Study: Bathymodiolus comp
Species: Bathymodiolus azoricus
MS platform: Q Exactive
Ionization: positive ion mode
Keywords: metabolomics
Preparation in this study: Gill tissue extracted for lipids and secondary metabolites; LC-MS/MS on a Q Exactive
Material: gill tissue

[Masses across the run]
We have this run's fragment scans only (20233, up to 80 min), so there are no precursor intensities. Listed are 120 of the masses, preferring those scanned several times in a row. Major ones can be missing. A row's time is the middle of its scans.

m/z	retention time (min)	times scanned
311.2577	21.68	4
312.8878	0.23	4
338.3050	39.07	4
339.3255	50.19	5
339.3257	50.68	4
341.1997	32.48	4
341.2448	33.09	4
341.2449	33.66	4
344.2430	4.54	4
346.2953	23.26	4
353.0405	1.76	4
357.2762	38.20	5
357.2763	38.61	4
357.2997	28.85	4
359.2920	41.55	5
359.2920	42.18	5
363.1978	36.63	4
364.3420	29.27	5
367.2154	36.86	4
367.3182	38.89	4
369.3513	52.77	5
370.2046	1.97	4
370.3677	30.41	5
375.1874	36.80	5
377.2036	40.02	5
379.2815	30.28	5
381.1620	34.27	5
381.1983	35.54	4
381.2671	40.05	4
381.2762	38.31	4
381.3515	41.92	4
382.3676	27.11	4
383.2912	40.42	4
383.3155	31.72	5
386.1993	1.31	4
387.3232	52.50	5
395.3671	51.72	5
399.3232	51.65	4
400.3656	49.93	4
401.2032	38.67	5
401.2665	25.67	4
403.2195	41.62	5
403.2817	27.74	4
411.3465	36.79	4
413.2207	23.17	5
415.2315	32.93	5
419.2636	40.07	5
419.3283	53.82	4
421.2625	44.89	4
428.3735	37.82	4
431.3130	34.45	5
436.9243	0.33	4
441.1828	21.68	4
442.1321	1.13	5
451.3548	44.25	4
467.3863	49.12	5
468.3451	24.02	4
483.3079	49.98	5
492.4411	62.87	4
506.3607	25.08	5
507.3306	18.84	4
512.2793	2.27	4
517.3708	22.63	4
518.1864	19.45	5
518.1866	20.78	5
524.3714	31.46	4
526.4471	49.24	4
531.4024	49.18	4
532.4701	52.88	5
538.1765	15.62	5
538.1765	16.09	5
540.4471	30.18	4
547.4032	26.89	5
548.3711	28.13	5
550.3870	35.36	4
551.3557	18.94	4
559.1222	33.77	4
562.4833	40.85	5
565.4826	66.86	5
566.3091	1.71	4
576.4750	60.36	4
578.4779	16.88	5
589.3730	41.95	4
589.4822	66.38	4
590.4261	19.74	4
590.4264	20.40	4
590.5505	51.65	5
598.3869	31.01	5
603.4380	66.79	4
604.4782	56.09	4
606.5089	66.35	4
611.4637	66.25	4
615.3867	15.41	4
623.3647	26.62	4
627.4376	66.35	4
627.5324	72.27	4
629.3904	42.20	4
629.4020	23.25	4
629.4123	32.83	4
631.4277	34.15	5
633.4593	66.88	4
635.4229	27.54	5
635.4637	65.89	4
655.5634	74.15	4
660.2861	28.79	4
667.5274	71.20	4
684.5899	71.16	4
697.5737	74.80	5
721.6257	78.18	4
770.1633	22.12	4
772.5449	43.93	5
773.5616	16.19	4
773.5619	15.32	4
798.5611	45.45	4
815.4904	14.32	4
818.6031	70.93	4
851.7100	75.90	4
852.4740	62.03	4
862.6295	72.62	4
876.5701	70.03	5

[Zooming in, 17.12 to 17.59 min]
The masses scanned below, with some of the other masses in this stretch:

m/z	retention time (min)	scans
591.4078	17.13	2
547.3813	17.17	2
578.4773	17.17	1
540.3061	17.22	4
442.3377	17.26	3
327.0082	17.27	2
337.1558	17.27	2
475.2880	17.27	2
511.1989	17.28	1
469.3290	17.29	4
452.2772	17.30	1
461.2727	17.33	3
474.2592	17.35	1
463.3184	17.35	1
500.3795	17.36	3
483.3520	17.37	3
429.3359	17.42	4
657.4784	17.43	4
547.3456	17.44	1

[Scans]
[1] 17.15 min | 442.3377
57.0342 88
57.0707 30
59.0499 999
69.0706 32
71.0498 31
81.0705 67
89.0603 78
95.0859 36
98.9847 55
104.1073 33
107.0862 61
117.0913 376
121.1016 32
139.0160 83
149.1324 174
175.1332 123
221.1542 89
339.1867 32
[M+NH4]+ of C21H44O8; probably PPG (7), CC(O)COC(C)COC(C)COC(C)COC(C)COC(C)COC(C)CO or a near isomer.
Fragment ions:
- 221.1542: C14H21O2+
- 175.1332: C9H19O3+
- 149.1324: C11H17+
- 117.0913: C6H13O2+
- 107.0862: C8H11+
- 89.0603: C4H9O2+
- 81.0705: C6H9+
- 59.0499: C3H7O+
- 57.0342: C3H5O+
Possible structures for C21H44O8 [M+NH4]+ (probability):
- PPG (7), CC(O)COC(C)COC(C)COC(C)COC(C)COC(C)COC(C)CO, p=0.33
- CC(O)COCC(C)OCC(C)OCC(C)OCC(C)OCC(C)OCC(C)O, p=0.06
- something else, p=0.61

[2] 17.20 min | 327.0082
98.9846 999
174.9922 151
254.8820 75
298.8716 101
Ion formula probably C9H19Cl3O4P+.

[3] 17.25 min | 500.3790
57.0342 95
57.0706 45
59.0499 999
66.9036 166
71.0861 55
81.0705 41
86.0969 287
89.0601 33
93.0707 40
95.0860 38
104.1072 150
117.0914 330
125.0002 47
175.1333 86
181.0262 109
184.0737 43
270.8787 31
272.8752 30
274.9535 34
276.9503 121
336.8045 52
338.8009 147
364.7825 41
Ion formula C24H54NO9+; adduct and structure open.
Fragment ions:
- 175.1333: C9H19O3+
- 117.0914: C6H13O2+
- 93.0707: C7H9+
- 81.0705: C6H9+
- 71.0861: C5H11+
- 59.0499: C3H7O+
- 57.0706: C4H9+
- 57.0342: C3H5O+

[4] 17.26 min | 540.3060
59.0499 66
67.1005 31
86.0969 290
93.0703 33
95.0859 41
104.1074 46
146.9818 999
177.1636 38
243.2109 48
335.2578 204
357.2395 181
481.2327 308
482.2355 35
A weak lead: LPC 18:3, C26H48NO7P, [M+Na]+.
Fragment ions:
- 481.2327: C23H39NaO7P+
- 243.2109: C18H27+
- 146.9818: C2H5NaO4P+
- 104.1074: C5H14NO+
- 95.0859: C7H11+
- 86.0969: C5H12N+
- 59.0499: C3H7O+

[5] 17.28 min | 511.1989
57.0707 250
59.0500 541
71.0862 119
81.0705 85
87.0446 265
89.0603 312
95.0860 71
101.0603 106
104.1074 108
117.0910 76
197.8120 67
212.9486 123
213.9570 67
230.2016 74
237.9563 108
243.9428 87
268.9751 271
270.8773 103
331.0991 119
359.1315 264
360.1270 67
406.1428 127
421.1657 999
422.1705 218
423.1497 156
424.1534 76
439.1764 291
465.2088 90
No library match. Formula: undetermined. By mass alone: 117.0910 C6H13O2+, 104.1074 C5H14NO+, 101.0603 C5H9O2+, 95.0860 C7H11+, 89.0603 C4H9O2+, 87.0446 C4H7O2+, 81.0705 C6H9+, 71.0862 C5H11+.

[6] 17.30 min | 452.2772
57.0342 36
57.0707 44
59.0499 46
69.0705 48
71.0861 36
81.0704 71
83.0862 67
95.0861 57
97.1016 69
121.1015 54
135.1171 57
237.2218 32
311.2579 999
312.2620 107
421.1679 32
[M+H]+ of LPE 16:1, C21H42NO7P (rule-based lipid annotation). The chain is known only by its carbons and double bonds.
Fragment ions:
- 311.2579: C19H35O3+
- 135.1171: C10H15+
- 121.1015: C9H13+
- 97.1016: C7H13+
- 95.0861: C7H11+
- 83.0862: C6H11+
- 81.0704: C6H9+
- 69.0705: C5H9+
- 59.0499: C3H7O+
- 57.0707: C4H9+

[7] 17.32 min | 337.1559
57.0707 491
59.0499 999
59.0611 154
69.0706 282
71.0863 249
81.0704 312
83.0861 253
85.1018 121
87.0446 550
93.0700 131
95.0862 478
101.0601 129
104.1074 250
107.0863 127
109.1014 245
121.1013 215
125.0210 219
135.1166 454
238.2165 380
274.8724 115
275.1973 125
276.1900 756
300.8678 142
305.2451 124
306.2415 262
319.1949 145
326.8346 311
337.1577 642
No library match. Formula: undetermined. By mass alone: 121.1013 C9H13+, 109.1014 C8H13+, 107.0863 C8H11+, 104.1074 C5H14NO+, 101.0601 C5H9O2+, 95.0862 C7H11+, 93.0700 C7H9+, 87.0446 C4H7O2+, 85.1018 C6H13+, 83.0861 C6H11+, 81.0704 C6H9+, 71.0863 C5H11+, 69.0706 C5H9+, 59.0611 C2H7N2+.

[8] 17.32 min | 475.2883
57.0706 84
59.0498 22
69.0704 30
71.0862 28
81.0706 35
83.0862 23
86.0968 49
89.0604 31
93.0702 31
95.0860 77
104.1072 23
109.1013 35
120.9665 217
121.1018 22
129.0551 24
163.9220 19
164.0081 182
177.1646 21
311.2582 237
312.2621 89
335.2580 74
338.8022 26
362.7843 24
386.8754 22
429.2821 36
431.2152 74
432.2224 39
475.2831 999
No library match. Formula: undetermined. By mass alone: 129.0551 C6H9O3+, 121.1018 C9H13+, 109.1013 C8H13+, 104.1072 C5H14NO+, 95.0860 C7H11+, 93.0702 C7H9+, 89.0604 C4H9O2+, 86.0968 C5H12N+, 83.0862 C6H11+, 81.0706 C6H9+, 71.0862 C5H11+, 69.0704 C5H9+, 59.0498 C3H7O+, 57.0706 C4H9+.

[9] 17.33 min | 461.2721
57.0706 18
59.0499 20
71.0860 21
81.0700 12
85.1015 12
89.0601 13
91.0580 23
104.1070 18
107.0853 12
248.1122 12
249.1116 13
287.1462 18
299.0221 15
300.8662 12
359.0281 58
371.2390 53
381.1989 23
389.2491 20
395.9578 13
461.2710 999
Ion formula probably C21H42NaO9+. This scan alone may not settle the call.

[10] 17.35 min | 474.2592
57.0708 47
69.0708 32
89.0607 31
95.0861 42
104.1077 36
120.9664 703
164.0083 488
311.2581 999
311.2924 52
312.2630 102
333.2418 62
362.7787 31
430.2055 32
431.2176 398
C21H42NNaO7P+; most likely C21H42NO7P as [M+Na]+. No structure assigned.
Fragment ions:
- 431.2176: C19H37NaO7P+
- 333.2418: C19H34NaO3+
- 311.2581: C19H35O3+
- 164.0083: C2H8NNaO4P+
- 95.0861: C7H11+
- 57.0708: C4H9+

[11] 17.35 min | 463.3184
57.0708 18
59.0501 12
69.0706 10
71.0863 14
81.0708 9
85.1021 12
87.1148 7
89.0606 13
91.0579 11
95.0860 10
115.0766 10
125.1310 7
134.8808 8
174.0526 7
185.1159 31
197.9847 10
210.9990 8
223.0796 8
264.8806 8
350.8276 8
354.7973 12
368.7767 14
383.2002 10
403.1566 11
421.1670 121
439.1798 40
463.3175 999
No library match. Formula: undetermined. By mass alone: 95.0860 C7H11+, 89.0606 C4H9O2+, 69.0706 C5H9+.

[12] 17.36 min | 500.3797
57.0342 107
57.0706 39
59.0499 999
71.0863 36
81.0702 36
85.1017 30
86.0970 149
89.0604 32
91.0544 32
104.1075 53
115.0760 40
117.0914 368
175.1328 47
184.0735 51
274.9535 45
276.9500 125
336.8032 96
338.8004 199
[M+NH4]+ of C24H50O9: PPG (8), CC(O)COC(C)COC(C)COC(C)COC(C)COC(C)COC(C)COC(C)CO, or an isomer much like it. Class: Organooxygen compounds.
Fragment ions:
- 175.1328: C9H19O3+
- 117.0914: C6H13O2+
- 115.0760: C6H11O2+
- 59.0499: C3H7O+
- 57.0342: C3H5O+
Possible structures for C24H50O9 [M+NH4]+ (probability):
- PPG (8), CC(O)COC(C)COC(C)COC(C)COC(C)COC(C)COC(C)COC(C)CO, p=0.39
- CC(O)COC(C)COC(C)COC(C)COCC(C)OCC(C)OCC(C)OCC(C)O, p=0.10
- something else, p=0.51

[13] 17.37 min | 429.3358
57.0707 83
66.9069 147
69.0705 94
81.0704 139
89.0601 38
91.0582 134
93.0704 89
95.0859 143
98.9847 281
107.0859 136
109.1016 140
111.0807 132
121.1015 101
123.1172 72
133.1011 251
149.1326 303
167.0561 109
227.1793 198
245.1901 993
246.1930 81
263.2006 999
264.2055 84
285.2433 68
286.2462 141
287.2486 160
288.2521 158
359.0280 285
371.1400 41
Ion formula C28H45O3+; adduct and structure open.
Fragment ions:
- 285.2433: C17H33O3+
- 263.2006: C17H27O2+
- 245.1901: C17H25O+
- 227.1793: C17H23+
- 149.1326: C11H17+
- 133.1011: C10H13+
- 123.1172: C9H15+
- 121.1015: C9H13+
- 111.0807: C7H11O+
- 109.1016: C8H13+
- 107.0859: C8H11+
- 95.0859: C7H11+
- 93.0704: C7H9+
- 81.0704: C6H9+
- 69.0705: C5H9+
- 57.0707: C4H9+

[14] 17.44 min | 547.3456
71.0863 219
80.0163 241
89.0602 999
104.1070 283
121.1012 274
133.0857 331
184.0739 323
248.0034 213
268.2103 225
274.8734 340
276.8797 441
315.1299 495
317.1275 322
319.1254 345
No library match. Formula: undetermined. By mass alone: 121.1012 C9H13+, 104.1070 C5H14NO+, 89.0602 C4H9O2+, 71.0863 C5H11+.

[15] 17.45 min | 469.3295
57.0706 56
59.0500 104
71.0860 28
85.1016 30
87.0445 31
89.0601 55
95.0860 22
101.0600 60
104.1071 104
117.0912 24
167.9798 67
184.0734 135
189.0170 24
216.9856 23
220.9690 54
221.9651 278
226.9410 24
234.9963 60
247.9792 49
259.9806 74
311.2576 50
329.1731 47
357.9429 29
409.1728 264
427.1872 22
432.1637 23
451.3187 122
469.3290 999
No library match. Formula: undetermined. By mass alone: 117.0912 C6H13O2+, 104.1071 C5H14NO+, 101.0600 C5H9O2+, 95.0860 C7H11+, 89.0601 C4H9O2+, 87.0445 C4H7O2+, 85.1016 C6H13+, 71.0860 C5H11+, 57.0706 C4H9+.

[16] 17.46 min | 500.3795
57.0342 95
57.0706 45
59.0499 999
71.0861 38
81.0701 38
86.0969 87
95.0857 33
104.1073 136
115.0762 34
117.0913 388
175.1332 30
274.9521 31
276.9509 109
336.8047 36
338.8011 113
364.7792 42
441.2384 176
[M+NH4]+ of C24H50O9: PPG (8), CC(O)COC(C)COC(C)COC(C)COC(C)COC(C)COC(C)COC(C)CO, or an isomer much like it.
Fragment ions:
- 117.0913: C6H13O2+
- 59.0499: C3H7O+
- 57.0706: C4H9+
- 57.0342: C3H5O+
Possible structures for C24H50O9 [M+NH4]+ (probability):
- PPG (8), CC(O)COC(C)COC(C)COC(C)COC(C)COC(C)COC(C)COC(C)CO, p=0.39
- CC(O)COC(C)COC(C)COC(C)COCC(C)OCC(C)OCC(C)OCC(C)O, p=0.10
- something else, p=0.51

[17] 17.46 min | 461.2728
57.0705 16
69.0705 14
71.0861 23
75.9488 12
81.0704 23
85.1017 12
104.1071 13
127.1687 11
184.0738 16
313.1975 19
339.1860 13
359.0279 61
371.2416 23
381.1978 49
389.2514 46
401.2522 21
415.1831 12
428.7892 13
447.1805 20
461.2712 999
Reads as siloxane background ion. This scan alone may not settle the call.

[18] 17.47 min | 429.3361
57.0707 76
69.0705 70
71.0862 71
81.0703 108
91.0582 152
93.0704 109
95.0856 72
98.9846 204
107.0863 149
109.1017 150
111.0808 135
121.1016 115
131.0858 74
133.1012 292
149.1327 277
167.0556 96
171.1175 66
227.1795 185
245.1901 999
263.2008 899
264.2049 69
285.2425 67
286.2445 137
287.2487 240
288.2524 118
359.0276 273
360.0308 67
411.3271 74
Ion formula C28H45O3+; adduct and structure open.
Fragment ions:
- 411.3271: C28H43O2+
- 285.2425: C17H33O3+
- 263.2008: C17H27O2+
- 245.1901: C17H25O+
- 227.1795: C17H23+
- 171.1175: C13H15+
- 149.1327: C11H17+
- 133.1012: C10H13+
- 131.0858: C10H11+
- 121.1016: C9H13+
- 111.0808: C7H11O+
- 109.1017: C8H13+
- 107.0863: C8H11+
- 95.0856: C7H11+
- 93.0704: C7H9+
- 81.0703: C6H9+
- 71.0862: C5H11+
- 69.0705: C5H9+
- 57.0707: C4H9+

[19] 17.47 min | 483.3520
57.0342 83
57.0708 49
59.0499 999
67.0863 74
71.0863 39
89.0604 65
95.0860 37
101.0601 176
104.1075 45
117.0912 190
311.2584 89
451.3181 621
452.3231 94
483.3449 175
Ion formula probably C24H51O9+.
Fragment ions:
- 117.0912: C6H13O2+
- 101.0601: C5H9O2+
- 89.0604: C4H9O2+
- 59.0499: C3H7O+
- 57.0708: C4H9+
- 57.0342: C3H5O+
Possible structures for C24H50O9 [M+H]+ (probability):
- PPG (8), CC(O)COC(C)COC(C)COC(C)COC(C)COC(C)COC(C)COC(C)CO, p=0.22
- something else, p=0.78

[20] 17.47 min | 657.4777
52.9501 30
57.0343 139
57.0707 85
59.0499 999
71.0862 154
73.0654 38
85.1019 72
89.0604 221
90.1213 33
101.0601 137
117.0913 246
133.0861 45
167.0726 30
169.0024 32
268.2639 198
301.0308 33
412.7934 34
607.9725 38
[M+H]+ of C33H68O12; best candidate, uncertain: PPG (11), CC(O)COC(C)COC(C)COC(C)COC(C)COC(C)COC(C)COC(C)COC(C)COC(C)COC(C)CO. Class: Organooxygen compounds.
Fragment ions:
- 133.0861: C6H13O3+
- 117.0913: C6H13O2+
- 101.0601: C5H9O2+
- 89.0604: C4H9O2+
- 85.1019: C6H13+
- 71.0862: C5H11+
- 59.0499: C3H7O+
- 57.0707: C4H9+
- 57.0343: C3H5O+
Possible structures for C33H68O12 [M+H]+ (probability):
- PPG (11), CC(O)COC(C)COC(C)COC(C)COC(C)COC(C)COC(C)COC(C)COC(C)COC(C)COC(C)CO, p=0.68
- something else, p=0.32

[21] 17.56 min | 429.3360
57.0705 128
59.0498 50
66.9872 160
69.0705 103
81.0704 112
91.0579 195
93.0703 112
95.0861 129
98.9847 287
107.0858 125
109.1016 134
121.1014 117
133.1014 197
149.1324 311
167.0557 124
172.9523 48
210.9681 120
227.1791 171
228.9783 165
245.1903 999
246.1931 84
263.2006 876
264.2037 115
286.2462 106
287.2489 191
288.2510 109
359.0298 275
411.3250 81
Ion formula C28H45O3+; adduct and structure open.
Fragment ions:
- 263.2006: C17H27O2+
- 245.1903: C17H25O+
- 227.1791: C17H23+
- 149.1324: C11H17+
- 133.1014: C10H13+
- 121.1014: C9H13+
- 109.1016: C8H13+
- 107.0858: C8H11+
- 95.0861: C7H11+
- 93.0703: C7H9+
- 81.0704: C6H9+
- 69.0705: C5H9+
- 59.0498: C3H7O+
- 57.0705: C4H9+

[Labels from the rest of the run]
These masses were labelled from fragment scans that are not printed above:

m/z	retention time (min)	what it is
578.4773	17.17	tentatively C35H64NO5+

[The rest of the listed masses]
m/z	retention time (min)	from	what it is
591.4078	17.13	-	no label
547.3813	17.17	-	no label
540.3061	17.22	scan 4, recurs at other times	tentatively LPC 18:3, C26H48NO7P [M+Na]+ (perhaps background, or a peak's tail)
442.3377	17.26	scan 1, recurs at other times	likely PPG (7) or an isomer, C21H44O8 [M+NH4]+, usually a lab contaminant (perhaps background, or a peak's tail)
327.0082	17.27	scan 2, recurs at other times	tentatively C9H19Cl3O4P+ (perhaps background, or a peak's tail)
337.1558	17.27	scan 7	no label
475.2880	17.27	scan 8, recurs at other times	no label (perhaps background, or a peak's tail)
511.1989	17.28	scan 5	no label
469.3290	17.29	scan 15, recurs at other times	no label (perhaps background, or a peak's tail)
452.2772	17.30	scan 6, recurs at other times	LPE 16:1, C21H42NO7P [M+H]+ (perhaps background, or a peak's tail)
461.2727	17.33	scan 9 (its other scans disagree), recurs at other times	tentatively C21H42NaO9+ (perhaps background, or a peak's tail)
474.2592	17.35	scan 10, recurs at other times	probably C21H42NO7P [M+Na]+ (perhaps background, or a peak's tail)
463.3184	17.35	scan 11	no label
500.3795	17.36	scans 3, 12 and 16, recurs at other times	PPG (8) or an isomer, C24H50O9 [M+NH4]+, usually a lab contaminant (perhaps background, or a peak's tail)
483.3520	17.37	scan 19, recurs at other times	tentatively C24H51O9+ (perhaps background, or a peak's tail)
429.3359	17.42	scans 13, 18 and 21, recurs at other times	C28H45O3+ (perhaps background, or a peak's tail)
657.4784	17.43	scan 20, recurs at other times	tentatively PPG (11), C33H68O12 [M+H]+, usually a lab contaminant (perhaps background, or a peak's tail)
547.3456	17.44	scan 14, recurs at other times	no label (perhaps background, or a peak's tail)